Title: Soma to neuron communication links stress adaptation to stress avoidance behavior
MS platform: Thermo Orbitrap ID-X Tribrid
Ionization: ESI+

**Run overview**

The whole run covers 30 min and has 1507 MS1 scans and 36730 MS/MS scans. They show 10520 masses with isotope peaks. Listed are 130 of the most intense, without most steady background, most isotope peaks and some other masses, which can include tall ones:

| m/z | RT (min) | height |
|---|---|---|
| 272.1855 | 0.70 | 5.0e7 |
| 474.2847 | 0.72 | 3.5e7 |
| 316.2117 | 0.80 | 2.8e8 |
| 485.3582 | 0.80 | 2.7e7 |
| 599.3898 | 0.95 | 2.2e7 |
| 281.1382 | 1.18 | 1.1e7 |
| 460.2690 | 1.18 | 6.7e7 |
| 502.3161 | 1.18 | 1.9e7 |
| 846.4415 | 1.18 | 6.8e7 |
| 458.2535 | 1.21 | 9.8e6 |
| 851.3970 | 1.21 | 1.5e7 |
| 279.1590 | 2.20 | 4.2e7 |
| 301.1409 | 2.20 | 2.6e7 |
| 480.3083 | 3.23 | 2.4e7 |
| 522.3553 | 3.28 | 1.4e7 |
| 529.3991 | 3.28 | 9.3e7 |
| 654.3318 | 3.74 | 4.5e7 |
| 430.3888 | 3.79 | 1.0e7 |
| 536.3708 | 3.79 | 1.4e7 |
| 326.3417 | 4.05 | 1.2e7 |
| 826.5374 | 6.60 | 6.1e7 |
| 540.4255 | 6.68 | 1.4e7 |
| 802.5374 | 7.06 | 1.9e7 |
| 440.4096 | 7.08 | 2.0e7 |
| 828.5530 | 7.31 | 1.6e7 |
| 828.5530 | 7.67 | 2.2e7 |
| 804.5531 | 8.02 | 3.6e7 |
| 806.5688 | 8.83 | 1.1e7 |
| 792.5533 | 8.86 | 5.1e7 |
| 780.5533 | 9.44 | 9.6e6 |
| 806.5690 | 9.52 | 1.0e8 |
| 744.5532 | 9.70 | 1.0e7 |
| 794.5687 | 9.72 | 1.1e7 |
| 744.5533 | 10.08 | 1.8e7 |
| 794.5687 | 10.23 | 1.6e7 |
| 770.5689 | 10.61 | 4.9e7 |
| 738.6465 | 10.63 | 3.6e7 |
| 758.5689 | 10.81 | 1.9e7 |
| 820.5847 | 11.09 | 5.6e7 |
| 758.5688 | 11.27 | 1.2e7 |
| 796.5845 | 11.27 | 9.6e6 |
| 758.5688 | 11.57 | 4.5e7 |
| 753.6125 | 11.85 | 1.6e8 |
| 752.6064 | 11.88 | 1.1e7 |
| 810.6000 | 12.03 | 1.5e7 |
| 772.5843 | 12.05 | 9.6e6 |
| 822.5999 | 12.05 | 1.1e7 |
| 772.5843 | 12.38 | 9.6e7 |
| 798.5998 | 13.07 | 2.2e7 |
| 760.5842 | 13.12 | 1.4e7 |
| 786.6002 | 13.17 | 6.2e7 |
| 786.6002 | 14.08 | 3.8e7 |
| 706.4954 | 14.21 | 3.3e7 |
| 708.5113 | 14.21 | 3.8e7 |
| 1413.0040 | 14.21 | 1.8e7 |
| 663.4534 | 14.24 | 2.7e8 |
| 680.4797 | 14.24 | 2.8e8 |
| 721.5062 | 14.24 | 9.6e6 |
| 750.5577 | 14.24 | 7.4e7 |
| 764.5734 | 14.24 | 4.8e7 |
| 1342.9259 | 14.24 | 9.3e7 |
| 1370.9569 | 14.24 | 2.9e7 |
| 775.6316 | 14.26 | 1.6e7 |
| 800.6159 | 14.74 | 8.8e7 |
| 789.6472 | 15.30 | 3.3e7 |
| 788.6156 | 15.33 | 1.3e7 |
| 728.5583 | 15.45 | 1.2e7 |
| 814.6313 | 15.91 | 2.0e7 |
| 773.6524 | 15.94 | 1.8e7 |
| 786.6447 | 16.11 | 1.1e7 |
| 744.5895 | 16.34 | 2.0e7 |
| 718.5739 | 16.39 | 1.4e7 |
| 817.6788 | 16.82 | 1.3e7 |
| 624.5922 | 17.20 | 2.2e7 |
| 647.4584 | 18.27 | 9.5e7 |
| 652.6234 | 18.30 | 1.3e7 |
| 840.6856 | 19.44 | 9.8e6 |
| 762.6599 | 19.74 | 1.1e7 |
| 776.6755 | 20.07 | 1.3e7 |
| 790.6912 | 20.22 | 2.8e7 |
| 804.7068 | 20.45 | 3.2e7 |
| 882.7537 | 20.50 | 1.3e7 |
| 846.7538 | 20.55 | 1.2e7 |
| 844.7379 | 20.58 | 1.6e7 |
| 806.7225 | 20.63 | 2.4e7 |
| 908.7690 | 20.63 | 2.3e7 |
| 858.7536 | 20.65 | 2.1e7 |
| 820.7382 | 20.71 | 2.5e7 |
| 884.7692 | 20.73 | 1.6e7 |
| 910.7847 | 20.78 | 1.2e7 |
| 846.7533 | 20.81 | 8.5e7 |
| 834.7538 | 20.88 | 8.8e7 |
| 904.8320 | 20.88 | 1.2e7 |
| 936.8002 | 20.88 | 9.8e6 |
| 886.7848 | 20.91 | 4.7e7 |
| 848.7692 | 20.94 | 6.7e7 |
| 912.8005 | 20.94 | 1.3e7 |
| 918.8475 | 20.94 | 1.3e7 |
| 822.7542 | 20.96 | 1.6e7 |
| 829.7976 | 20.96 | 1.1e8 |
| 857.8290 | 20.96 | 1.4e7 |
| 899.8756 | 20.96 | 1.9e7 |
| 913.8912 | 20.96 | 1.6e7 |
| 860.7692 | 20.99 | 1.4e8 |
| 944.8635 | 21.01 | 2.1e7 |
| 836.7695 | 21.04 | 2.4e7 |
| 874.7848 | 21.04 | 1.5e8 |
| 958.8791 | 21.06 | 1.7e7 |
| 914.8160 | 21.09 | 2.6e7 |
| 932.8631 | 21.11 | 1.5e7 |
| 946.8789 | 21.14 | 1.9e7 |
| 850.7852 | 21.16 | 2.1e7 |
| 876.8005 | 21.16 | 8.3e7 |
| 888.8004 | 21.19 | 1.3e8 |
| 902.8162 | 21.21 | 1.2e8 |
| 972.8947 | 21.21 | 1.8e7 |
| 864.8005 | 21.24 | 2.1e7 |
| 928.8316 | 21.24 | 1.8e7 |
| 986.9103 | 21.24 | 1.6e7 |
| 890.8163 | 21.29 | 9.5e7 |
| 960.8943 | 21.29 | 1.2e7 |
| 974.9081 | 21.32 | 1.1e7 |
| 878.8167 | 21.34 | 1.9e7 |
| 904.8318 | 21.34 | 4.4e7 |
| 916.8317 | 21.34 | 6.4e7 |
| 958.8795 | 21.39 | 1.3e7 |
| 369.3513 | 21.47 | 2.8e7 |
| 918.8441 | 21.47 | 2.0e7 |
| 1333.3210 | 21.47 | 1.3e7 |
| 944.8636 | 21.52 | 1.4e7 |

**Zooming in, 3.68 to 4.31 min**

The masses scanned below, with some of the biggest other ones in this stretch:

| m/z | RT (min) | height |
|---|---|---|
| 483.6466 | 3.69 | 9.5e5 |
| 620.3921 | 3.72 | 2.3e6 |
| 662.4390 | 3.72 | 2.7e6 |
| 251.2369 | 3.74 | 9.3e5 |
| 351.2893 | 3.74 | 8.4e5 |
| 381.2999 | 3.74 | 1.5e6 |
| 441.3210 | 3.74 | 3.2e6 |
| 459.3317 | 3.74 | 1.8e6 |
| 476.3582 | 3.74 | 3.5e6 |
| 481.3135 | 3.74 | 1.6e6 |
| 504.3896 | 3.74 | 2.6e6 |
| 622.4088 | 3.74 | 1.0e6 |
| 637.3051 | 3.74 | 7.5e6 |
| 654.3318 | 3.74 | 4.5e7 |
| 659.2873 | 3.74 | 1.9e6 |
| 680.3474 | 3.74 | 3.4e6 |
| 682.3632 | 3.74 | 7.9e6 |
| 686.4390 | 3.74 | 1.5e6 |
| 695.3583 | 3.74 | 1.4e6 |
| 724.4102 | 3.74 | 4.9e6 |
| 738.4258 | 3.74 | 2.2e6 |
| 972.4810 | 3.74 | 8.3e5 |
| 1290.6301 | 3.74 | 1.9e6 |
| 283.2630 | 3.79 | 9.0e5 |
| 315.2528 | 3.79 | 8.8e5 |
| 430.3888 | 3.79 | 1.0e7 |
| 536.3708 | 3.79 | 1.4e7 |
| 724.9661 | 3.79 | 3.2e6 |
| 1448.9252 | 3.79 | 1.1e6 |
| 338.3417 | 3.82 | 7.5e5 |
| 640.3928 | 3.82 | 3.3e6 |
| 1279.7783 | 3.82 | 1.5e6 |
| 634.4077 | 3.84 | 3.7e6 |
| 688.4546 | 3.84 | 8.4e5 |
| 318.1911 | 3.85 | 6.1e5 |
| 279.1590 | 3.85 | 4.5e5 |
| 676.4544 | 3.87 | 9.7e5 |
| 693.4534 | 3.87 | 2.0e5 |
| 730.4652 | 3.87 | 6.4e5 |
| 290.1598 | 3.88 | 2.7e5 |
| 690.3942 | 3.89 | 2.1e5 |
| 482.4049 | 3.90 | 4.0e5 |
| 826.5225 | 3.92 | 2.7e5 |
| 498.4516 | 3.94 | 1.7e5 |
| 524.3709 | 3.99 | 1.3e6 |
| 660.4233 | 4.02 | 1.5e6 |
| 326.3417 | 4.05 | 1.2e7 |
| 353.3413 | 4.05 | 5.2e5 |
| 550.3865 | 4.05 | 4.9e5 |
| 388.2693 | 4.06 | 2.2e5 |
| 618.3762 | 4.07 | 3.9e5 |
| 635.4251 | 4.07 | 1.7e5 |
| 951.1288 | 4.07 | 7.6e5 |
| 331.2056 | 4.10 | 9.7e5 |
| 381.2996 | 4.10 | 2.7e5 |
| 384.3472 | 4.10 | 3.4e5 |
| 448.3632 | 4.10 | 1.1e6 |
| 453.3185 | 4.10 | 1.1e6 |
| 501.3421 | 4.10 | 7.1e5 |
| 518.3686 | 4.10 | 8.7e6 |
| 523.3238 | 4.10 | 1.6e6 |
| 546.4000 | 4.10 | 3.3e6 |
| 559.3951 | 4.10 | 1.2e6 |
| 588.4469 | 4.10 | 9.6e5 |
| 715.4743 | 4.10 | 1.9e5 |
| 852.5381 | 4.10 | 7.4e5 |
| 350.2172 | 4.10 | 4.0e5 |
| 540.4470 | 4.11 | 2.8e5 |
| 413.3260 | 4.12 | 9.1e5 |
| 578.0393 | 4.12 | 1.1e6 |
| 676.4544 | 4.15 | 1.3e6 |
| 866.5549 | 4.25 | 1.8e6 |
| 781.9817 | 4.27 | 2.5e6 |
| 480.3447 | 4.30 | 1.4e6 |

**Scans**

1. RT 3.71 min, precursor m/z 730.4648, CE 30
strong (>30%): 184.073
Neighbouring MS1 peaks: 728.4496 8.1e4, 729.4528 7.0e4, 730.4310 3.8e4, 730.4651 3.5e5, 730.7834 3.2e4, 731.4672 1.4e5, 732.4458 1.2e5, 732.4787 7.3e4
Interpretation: Ion C38H69NO10P+, likely [M+H]+ of C38H68NO10P; structure open. Class: Glycerophospholipids.
Assigned peaks: 184.073: C5H15NO4P+

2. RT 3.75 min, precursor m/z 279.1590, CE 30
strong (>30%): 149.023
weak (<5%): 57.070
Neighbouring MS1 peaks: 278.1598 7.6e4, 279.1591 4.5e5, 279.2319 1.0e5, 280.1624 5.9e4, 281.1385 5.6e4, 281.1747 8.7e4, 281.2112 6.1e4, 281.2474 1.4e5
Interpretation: Tentatively Dibutyl phthalate, CCCCOC(=O)c1ccccc1C(=O)OCCCC or a related isomer (C16H22O4, [M+H]+). Class: Benzene and substituted derivatives.
Assigned peaks: 57.070: C4H9+; 149.023: C8H5O3+
Chance of each structure for C16H22O4 [M+H]+: Dibutyl phthalate, CCCCOC(=O)c1ccccc1C(=O)OCCCC: 32%; Diisobutyl phthalate, CC(C)COC(=O)c1ccccc1C(=O)OCC(C)C: 9%; Octyl hydrogen phthalate, CCCCCCCCOC(=O)c1ccccc1C(=O)O: 6%; MEHP, CCCCC(CC)COC(=O)c1ccccc1C(=O)O: 3%; something else: 50%

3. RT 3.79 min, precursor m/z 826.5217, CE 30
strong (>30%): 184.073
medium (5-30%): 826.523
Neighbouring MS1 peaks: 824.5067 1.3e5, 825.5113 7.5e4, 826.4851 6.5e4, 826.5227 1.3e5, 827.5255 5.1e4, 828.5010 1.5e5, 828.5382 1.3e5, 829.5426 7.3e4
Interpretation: Tentative composition C44H77NO11P+.
Assigned peaks: 184.073: C5H15NO4P+; 826.523: C44H77NO11P+ (precursor)

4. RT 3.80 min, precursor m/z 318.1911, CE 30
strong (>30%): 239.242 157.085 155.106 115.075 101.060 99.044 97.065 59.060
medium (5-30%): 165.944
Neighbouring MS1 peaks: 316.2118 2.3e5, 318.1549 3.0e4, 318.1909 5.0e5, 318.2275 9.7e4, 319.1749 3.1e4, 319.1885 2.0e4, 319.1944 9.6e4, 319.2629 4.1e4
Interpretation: Tentative composition C15H28NO6+.
Assigned peaks: 97.065: C6H9O+; 99.044: C5H7O2+; 101.060: C5H9O2+; 115.075: C6H11O2+; 155.106: C9H15O2+; 157.085: C8H13O3+

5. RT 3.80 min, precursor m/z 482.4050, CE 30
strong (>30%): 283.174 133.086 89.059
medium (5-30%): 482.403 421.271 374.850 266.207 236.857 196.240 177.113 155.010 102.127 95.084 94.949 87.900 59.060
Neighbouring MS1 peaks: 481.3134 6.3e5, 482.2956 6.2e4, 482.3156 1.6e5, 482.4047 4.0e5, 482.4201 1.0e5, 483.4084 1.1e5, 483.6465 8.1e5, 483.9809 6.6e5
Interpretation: Ion C25H56NO7+, likely [M+NH4]+ of C25H52O7; structure open. Class: Organooxygen compounds. A better scan would help confirm this. The spectrum may be mixed.
Assigned peaks: 95.084: C7H11+; 283.174: C12H27O7+; 482.403: C25H56NO7+ (precursor)
Chance of each structure for C25H52O7 [M+NH4]+: CCCCCCCCCCCCCOCCOCCOCCOCCOCCOCCO: 22%; CCCCCCCCCCCC(C)OCCOCCOCCOCCOCCOCCO (in silico): 6%; something else: 72%

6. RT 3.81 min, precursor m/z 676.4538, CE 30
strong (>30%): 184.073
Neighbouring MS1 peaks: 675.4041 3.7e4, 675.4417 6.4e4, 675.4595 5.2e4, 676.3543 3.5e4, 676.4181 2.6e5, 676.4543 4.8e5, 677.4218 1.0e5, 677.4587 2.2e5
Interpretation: Tentative composition C35H67NO9P+.
Assigned peaks: 184.073: C5H15NO4P+

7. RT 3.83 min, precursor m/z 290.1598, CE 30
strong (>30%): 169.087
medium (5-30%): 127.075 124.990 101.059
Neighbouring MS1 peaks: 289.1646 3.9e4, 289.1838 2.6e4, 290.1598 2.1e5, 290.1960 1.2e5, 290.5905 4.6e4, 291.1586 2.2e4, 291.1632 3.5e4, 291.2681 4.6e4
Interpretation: Composition C13H24NO6+; not identified further. A better scan would help confirm this.

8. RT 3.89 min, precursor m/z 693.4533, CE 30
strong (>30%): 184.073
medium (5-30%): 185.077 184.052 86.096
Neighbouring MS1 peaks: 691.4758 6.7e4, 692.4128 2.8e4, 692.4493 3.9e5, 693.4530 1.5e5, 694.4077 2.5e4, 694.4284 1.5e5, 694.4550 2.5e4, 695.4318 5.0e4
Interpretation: A weak lead: PS 29:1, C35H66NO10P, [M+H]+. The selected precursor is its M+1 isotope peak.

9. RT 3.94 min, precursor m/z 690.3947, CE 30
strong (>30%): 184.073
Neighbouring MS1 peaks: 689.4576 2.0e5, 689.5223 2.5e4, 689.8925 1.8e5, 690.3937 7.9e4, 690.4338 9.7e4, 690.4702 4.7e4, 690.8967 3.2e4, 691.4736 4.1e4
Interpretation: Tentative composition C32H62NNaO11P+. This ion alone may not settle the call. The spectrum may be mixed.

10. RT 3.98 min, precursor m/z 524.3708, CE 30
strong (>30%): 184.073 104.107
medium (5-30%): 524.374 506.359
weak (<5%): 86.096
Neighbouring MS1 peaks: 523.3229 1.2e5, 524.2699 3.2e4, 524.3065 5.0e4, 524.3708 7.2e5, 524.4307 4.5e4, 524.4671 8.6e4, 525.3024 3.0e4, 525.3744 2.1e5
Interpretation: lysophosphatidylcholine; LPC 18:0; C26H54NO7P; [M+H]+.
Assigned peaks: 86.096: C5H12N+; 104.107: C5H14NO+; 184.073: C5H15NO4P+; 506.359: C26H53NO6P+ loss of H2O; 524.374: C26H55NO7P+ (precursor)

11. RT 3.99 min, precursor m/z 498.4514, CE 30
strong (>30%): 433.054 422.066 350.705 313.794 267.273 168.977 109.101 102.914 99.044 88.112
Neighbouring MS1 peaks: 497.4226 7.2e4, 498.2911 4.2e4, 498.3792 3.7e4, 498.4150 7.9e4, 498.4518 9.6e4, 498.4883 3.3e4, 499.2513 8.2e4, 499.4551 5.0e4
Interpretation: Tentative composition C30H60NO4+. The spectrum may be mixed.

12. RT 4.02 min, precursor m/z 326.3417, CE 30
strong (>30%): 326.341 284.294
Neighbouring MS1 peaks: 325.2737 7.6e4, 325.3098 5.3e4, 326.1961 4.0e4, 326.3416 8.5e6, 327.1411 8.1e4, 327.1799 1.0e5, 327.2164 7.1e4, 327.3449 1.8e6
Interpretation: Ion C21H44NO+, likely [M+H]+ of C21H43NO; structure open.
Assigned peaks: 284.294: C18H38NO+ loss of C3H6; 326.341: C21H44NO+ (precursor)
Chance of each structure for C21H43NO [M+H]+: N-propan-2-yloctadecanamide, CCCCCCCCCCCCCCCCCC(=O)NC(C)C: 22%; something else: 78%

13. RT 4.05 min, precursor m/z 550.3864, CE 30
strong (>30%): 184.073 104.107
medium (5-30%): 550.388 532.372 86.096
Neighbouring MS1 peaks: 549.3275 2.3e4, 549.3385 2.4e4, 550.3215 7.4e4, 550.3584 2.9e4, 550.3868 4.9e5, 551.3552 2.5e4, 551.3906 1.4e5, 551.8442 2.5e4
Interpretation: Fragments are those of a lysophosphatidylcholine. Mass fits LPC 20:1, C28H56NO7P, as [M+H]+.
Assigned peaks: 86.096: C5H12N+; 104.107: C5H14NO+; 184.073: C5H15NO4P+; 550.388: C28H57NO7P+ (precursor)

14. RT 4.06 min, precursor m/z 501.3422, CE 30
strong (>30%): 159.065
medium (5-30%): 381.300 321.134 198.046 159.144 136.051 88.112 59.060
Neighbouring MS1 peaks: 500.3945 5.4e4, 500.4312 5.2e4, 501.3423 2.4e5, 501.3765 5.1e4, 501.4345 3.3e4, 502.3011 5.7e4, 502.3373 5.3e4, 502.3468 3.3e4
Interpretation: Tentatively 2,3-diacetyloxypropyl 9-acetyloxyoctadecanoate, CCCCCCCCCC(CCCCCCCC(=O)OCC(COC(C)=O)OC(C)=O)OC(C)=O or a related isomer (C27H48O8, [M+H]+).
Assigned peaks: 136.051: C8H8O2+•; 159.065: C7H11O4+; 381.300: C23H41O4+

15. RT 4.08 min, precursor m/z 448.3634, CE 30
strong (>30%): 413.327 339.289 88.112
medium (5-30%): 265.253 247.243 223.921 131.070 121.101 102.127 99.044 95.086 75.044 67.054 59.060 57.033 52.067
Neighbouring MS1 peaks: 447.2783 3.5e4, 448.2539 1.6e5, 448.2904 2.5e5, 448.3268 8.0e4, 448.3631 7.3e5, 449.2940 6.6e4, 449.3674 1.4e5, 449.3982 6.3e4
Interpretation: Composition C24H50NO6+; not identified further. Class: Glycerolipids.
Assigned peaks: 57.033: C3H5O+; 67.054: C5H7+; 75.044: C3H7O2+; 95.086: C7H11+; 99.044: C5H7O2+; 121.101: C9H13+; 131.070: C6H11O3+; 339.289: C21H39O3+

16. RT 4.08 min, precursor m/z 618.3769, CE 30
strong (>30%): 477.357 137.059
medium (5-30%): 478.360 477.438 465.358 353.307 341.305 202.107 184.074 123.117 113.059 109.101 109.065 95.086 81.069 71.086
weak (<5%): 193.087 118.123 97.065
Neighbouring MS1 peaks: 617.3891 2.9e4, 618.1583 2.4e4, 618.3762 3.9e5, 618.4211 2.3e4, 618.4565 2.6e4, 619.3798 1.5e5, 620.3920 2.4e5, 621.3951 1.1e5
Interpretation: Composition C31H57NO9P+; not identified further. Class: Glycerophospholipids.
Assigned peaks: 71.086: C5H11+; 81.069: C6H9+; 95.086: C7H11+; 97.065: C6H9O+; 109.065: C7H9O+; 109.101: C8H13+; 113.059: C6H9O2+; 118.123: C6H16NO+; 123.117: C9H15+; 137.059: C8H9O2+; 202.107: C9H16NO4+; 341.305: C21H41O3+; 465.358: C28H49O5+; 477.357: C29H49O5+

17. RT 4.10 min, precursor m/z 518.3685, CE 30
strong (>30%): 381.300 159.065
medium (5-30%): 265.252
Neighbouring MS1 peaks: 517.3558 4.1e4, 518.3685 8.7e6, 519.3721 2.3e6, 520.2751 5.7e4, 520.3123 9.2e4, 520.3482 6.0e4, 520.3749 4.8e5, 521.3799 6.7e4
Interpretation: Appears at about the same time as scan 14, and the two masses fit one molecule, C27H48O8, as [M+H]+ there and [M+NH4]+ here. So this ion is probably C27H52NO8+.
Assigned peaks: 159.065: C7H11O4+; 265.252: C18H33O+; 381.300: C23H41O4+

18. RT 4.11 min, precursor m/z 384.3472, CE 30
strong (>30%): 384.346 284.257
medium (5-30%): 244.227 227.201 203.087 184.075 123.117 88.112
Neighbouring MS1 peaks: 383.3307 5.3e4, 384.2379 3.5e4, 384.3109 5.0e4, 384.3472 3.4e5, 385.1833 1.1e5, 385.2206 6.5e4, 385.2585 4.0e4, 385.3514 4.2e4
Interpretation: Ion C23H46NO3+, likely [M+H]+ of C23H45NO3; structure open.
Assigned peaks: 88.112: C5H14N+; 123.117: C9H15+; 244.227: C14H30NO2+; 284.257: C17H34NO2+; 384.346: C23H46NO3+ (precursor)

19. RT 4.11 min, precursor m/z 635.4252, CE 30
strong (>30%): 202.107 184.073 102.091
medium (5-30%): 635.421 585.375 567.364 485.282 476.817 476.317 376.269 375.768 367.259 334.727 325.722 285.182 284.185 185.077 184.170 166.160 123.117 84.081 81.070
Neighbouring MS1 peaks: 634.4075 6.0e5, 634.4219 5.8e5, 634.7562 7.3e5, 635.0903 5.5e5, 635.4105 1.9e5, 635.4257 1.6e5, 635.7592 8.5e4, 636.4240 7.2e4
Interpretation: Fragments with one fitting formula: 123.117 C9H15+, 102.091 C5H12NO+, 84.081 C5H10N+, 81.070 C6H9+. Possible markers: 84.081 (lysine or pipecolate immonium). The spectrum may be mixed.

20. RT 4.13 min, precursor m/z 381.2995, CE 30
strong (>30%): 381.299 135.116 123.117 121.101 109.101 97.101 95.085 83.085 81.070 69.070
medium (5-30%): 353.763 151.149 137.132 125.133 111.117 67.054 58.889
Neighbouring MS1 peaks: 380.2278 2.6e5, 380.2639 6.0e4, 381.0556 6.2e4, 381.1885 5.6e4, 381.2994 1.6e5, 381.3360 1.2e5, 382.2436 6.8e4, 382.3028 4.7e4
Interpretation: Tentative composition C23H41O4+. The spectrum may be mixed.
Assigned peaks: 67.054: C5H7+; 69.070: C5H9+; 81.070: C6H9+; 83.085: C6H11+; 95.085: C7H11+; 97.101: C7H13+; 109.101: C8H13+; 111.117: C8H15+; 121.101: C9H13+; 123.117: C9H15+; 125.133: C9H17+; 135.116: C10H15+; 137.132: C10H17+; 381.299: C23H41O4+ (precursor)

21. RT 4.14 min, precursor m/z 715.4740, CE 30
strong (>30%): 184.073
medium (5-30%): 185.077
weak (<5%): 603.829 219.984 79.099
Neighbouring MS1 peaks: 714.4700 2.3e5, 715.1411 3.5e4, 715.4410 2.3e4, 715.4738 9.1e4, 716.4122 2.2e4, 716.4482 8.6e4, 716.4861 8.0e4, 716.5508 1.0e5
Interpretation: Probably PS 32:2, C38H70NO10P, as [M+H-H2O]+. The selected precursor is its M+1 isotope peak.

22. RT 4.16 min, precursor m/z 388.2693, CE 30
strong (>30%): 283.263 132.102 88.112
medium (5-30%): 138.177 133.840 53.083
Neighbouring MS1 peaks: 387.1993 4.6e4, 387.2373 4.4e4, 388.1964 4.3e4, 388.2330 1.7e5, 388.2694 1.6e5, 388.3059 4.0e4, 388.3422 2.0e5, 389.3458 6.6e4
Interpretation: Tentative composition C20H38NO6+. This ion alone may not settle the call. The spectrum may be mixed.
Assigned peaks: 88.112: C5H14N+; 132.102: C6H14NO2+; 283.263: C18H35O2+

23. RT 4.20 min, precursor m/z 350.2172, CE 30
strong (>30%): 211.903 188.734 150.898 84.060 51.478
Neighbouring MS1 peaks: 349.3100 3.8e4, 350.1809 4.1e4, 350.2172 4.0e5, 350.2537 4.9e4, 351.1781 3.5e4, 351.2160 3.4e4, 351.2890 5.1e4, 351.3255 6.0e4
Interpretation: Tentative composition C16H32NO7+. This ion alone may not settle the call. Some main peaks are unassigned, so the spectrum may be mixed.

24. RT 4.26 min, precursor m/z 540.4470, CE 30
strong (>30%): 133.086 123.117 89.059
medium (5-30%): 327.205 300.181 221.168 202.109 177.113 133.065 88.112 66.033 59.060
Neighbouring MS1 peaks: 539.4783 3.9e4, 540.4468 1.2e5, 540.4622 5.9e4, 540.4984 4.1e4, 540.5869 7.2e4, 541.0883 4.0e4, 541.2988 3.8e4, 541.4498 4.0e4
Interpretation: Composition C28H62NO8+; not identified further. Class: Organooxygen compounds. A better scan would help confirm this. The spectrum may be mixed.
Assigned peaks: 123.117: C9H15+; 133.065: C9H9O+

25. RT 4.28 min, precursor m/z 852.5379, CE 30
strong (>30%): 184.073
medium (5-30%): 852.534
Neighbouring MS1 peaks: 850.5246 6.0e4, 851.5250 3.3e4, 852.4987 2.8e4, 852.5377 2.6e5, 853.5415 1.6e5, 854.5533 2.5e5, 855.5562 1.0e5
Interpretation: Tentative composition C46H79NO11P+. Class: Glycerophospholipids.
Assigned peaks: 184.073: C5H15NO4P+; 852.534: C46H79NO11P+ (precursor)

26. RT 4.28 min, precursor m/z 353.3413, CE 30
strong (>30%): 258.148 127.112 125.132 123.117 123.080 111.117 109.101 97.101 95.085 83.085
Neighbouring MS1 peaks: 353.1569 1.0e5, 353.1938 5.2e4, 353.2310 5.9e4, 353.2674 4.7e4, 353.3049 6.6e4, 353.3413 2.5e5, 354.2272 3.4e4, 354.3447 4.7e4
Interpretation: Tentative composition C23H45O2+. The spectrum may be mixed.
Assigned peaks: 83.085: C6H11+; 95.085: C7H11+; 97.101: C7H13+; 109.101: C8H13+; 111.117: C8H15+; 123.080: C8H11O+; 123.117: C9H15+; 125.132: C9H17+; 127.112: C8H15O+

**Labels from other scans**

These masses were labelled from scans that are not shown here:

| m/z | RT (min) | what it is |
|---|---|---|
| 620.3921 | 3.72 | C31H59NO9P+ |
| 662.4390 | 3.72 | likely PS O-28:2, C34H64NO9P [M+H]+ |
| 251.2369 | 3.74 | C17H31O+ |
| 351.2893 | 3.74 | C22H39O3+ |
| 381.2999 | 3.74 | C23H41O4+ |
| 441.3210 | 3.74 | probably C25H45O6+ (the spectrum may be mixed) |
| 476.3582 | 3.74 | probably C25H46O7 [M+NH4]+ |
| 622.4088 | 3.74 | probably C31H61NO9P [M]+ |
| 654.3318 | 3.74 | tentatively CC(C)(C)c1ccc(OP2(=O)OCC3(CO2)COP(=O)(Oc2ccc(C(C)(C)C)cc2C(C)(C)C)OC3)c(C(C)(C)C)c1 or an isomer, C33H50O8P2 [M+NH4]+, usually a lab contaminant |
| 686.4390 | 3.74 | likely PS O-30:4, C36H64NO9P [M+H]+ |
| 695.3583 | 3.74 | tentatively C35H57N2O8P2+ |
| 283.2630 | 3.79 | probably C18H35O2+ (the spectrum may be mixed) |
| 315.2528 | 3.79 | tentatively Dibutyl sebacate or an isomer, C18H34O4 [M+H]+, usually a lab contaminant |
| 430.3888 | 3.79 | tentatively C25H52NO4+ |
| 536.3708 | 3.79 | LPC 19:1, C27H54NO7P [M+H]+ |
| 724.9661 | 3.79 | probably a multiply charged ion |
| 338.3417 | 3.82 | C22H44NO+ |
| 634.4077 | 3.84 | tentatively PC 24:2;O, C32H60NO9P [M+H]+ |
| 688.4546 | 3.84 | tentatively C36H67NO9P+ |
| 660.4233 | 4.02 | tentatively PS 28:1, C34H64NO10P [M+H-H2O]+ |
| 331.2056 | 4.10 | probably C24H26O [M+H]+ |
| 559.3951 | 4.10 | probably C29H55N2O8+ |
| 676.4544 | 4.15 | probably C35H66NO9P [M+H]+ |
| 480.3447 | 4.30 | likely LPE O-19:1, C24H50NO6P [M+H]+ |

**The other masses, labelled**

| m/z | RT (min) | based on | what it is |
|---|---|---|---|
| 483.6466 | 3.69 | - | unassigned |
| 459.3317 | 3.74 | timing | probably [M+H]+ of the molecule that gives 476.3582 (C25H46O7) |
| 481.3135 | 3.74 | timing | probably [M+Na]+ of the molecule that gives 476.3582 (C25H46O7) |
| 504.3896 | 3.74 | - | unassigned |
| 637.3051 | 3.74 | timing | probably [M+H]+ of the molecule that gives 654.3318 (C33H50O8P2), usually a lab contaminant |
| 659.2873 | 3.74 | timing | probably [M+Na]+ of the molecule that gives 654.3318 (C33H50O8P2), usually a lab contaminant |
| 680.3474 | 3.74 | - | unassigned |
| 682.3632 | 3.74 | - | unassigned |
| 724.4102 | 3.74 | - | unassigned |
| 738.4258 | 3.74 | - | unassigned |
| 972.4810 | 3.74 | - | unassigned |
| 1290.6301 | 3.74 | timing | probably [2M+NH4]+ of the molecule that gives 654.3318 (C33H50O8P2), usually a lab contaminant |
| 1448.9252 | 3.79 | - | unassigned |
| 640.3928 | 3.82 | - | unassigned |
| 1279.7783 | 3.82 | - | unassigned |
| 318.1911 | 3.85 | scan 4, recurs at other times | tentatively C15H28NO6+ (perhaps background, or a peak's tail) |
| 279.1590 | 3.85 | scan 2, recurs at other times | tentatively Dibutyl phthalate or an isomer, C16H22O4 [M+H]+, usually a lab contaminant (perhaps background, or a peak's tail) |
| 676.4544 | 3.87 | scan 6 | tentatively C35H67NO9P+ |
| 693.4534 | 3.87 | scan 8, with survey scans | probably an isotope peak of 692.4493 |
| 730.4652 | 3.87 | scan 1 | probably C38H68NO10P [M+H]+ |
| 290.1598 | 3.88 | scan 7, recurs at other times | probably C13H24NO6+ (perhaps background, or a peak's tail) |
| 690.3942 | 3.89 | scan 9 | tentatively C32H62NNaO11P+ (the spectrum may be mixed) |
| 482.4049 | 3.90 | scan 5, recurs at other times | probably C25H52O7 [M+NH4]+ (the spectrum may be mixed) (perhaps background, or a peak's tail) |
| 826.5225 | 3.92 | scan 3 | tentatively C44H77NO11P+ |
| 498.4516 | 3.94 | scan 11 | tentatively C30H60NO4+ (the spectrum may be mixed) |
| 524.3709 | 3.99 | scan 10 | LPC 18:0, C26H54NO7P [M+H]+ |
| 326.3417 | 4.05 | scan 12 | probably C21H43NO [M+H]+ |
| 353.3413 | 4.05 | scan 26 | tentatively C23H45O2+ (the spectrum may be mixed) |
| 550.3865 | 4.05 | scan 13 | LPC 20:1, C28H56NO7P [M+H]+ |
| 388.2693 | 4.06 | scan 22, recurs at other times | tentatively C20H38NO6+ (the spectrum may be mixed) (perhaps background, or a peak's tail) |
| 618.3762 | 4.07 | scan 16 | C31H57NO9P+ |
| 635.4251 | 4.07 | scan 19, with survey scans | probably an isotope peak of 634.4219 |
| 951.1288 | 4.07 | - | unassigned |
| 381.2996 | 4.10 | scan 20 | tentatively C23H41O4+ (the spectrum may be mixed) |
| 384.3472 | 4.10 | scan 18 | probably C23H45NO3 [M+H]+ |
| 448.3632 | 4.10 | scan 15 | C24H50NO6+, which with 453.3185 and 413.3260 fits [M+NH4]+ of C24H46O6 |
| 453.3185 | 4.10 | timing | probably [M+Na]+ of the molecule that gives 448.3632 (C24H46O6) |
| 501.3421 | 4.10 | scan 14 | tentatively 2,3-diacetyloxypropyl 9-acetyloxyoctadecanoate or an isomer, C27H48O8 [M+H]+ |
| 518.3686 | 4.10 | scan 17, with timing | probably [M+NH4]+ of the molecule that gives 501.3421 (C27H48O8) |
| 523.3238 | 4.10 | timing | probably [M+Na]+ of the molecule that gives 501.3421 (C27H48O8) |
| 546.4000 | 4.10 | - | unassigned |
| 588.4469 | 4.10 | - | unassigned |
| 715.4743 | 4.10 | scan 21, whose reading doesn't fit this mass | unassigned |
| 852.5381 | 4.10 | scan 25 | tentatively C46H79NO11P+ |
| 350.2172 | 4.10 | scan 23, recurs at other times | tentatively C16H32NO7+ (the spectrum may be mixed) (perhaps background, or a peak's tail) |
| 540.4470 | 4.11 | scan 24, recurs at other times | probably C28H62NO8+ (the spectrum may be mixed) (perhaps background, or a peak's tail) |
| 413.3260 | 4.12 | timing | probably [M+H-H2O]+ of the molecule that gives 448.3632 (C24H46O6) |
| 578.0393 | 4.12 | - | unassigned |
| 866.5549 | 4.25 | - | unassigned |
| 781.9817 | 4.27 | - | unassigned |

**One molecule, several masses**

- At 3.74 min, 4 masses probably come from one molecule, tentatively CC(C)(C)c1ccc(OP2(=O)OCC3(CO2)COP(=O)(Oc2ccc(C(C)(C)C)cc2C(C)(C)C)OC3)c(C(C)(C)C)c1 or an isomer (C33H50O8P2), usually a lab contaminant: 654.3318 [M+NH4]+, 637.3051 [M+H]+, 659.2873 [M+Na]+ and 1290.6301 [2M+NH4]+.
- At 3.74 min, 3 masses probably come from one molecule, C25H46O7: 476.3582 [M+NH4]+, 459.3317 [M+H]+ and 481.3135 [M+Na]+.
- At 4.10 min, 3 masses probably come from one molecule, tentatively 2,3-diacetyloxypropyl 9-acetyloxyoctadecanoate or an isomer (C27H48O8): 501.3421 [M+H]+, 523.3238 [M+Na]+ and 518.3686 [M+NH4]+.
- At 4.10 min, 3 masses probably come from one molecule, C24H46O6: 448.3632 [M+NH4]+, 453.3185 [M+Na]+ and 413.3260 [M+H-H2O]+.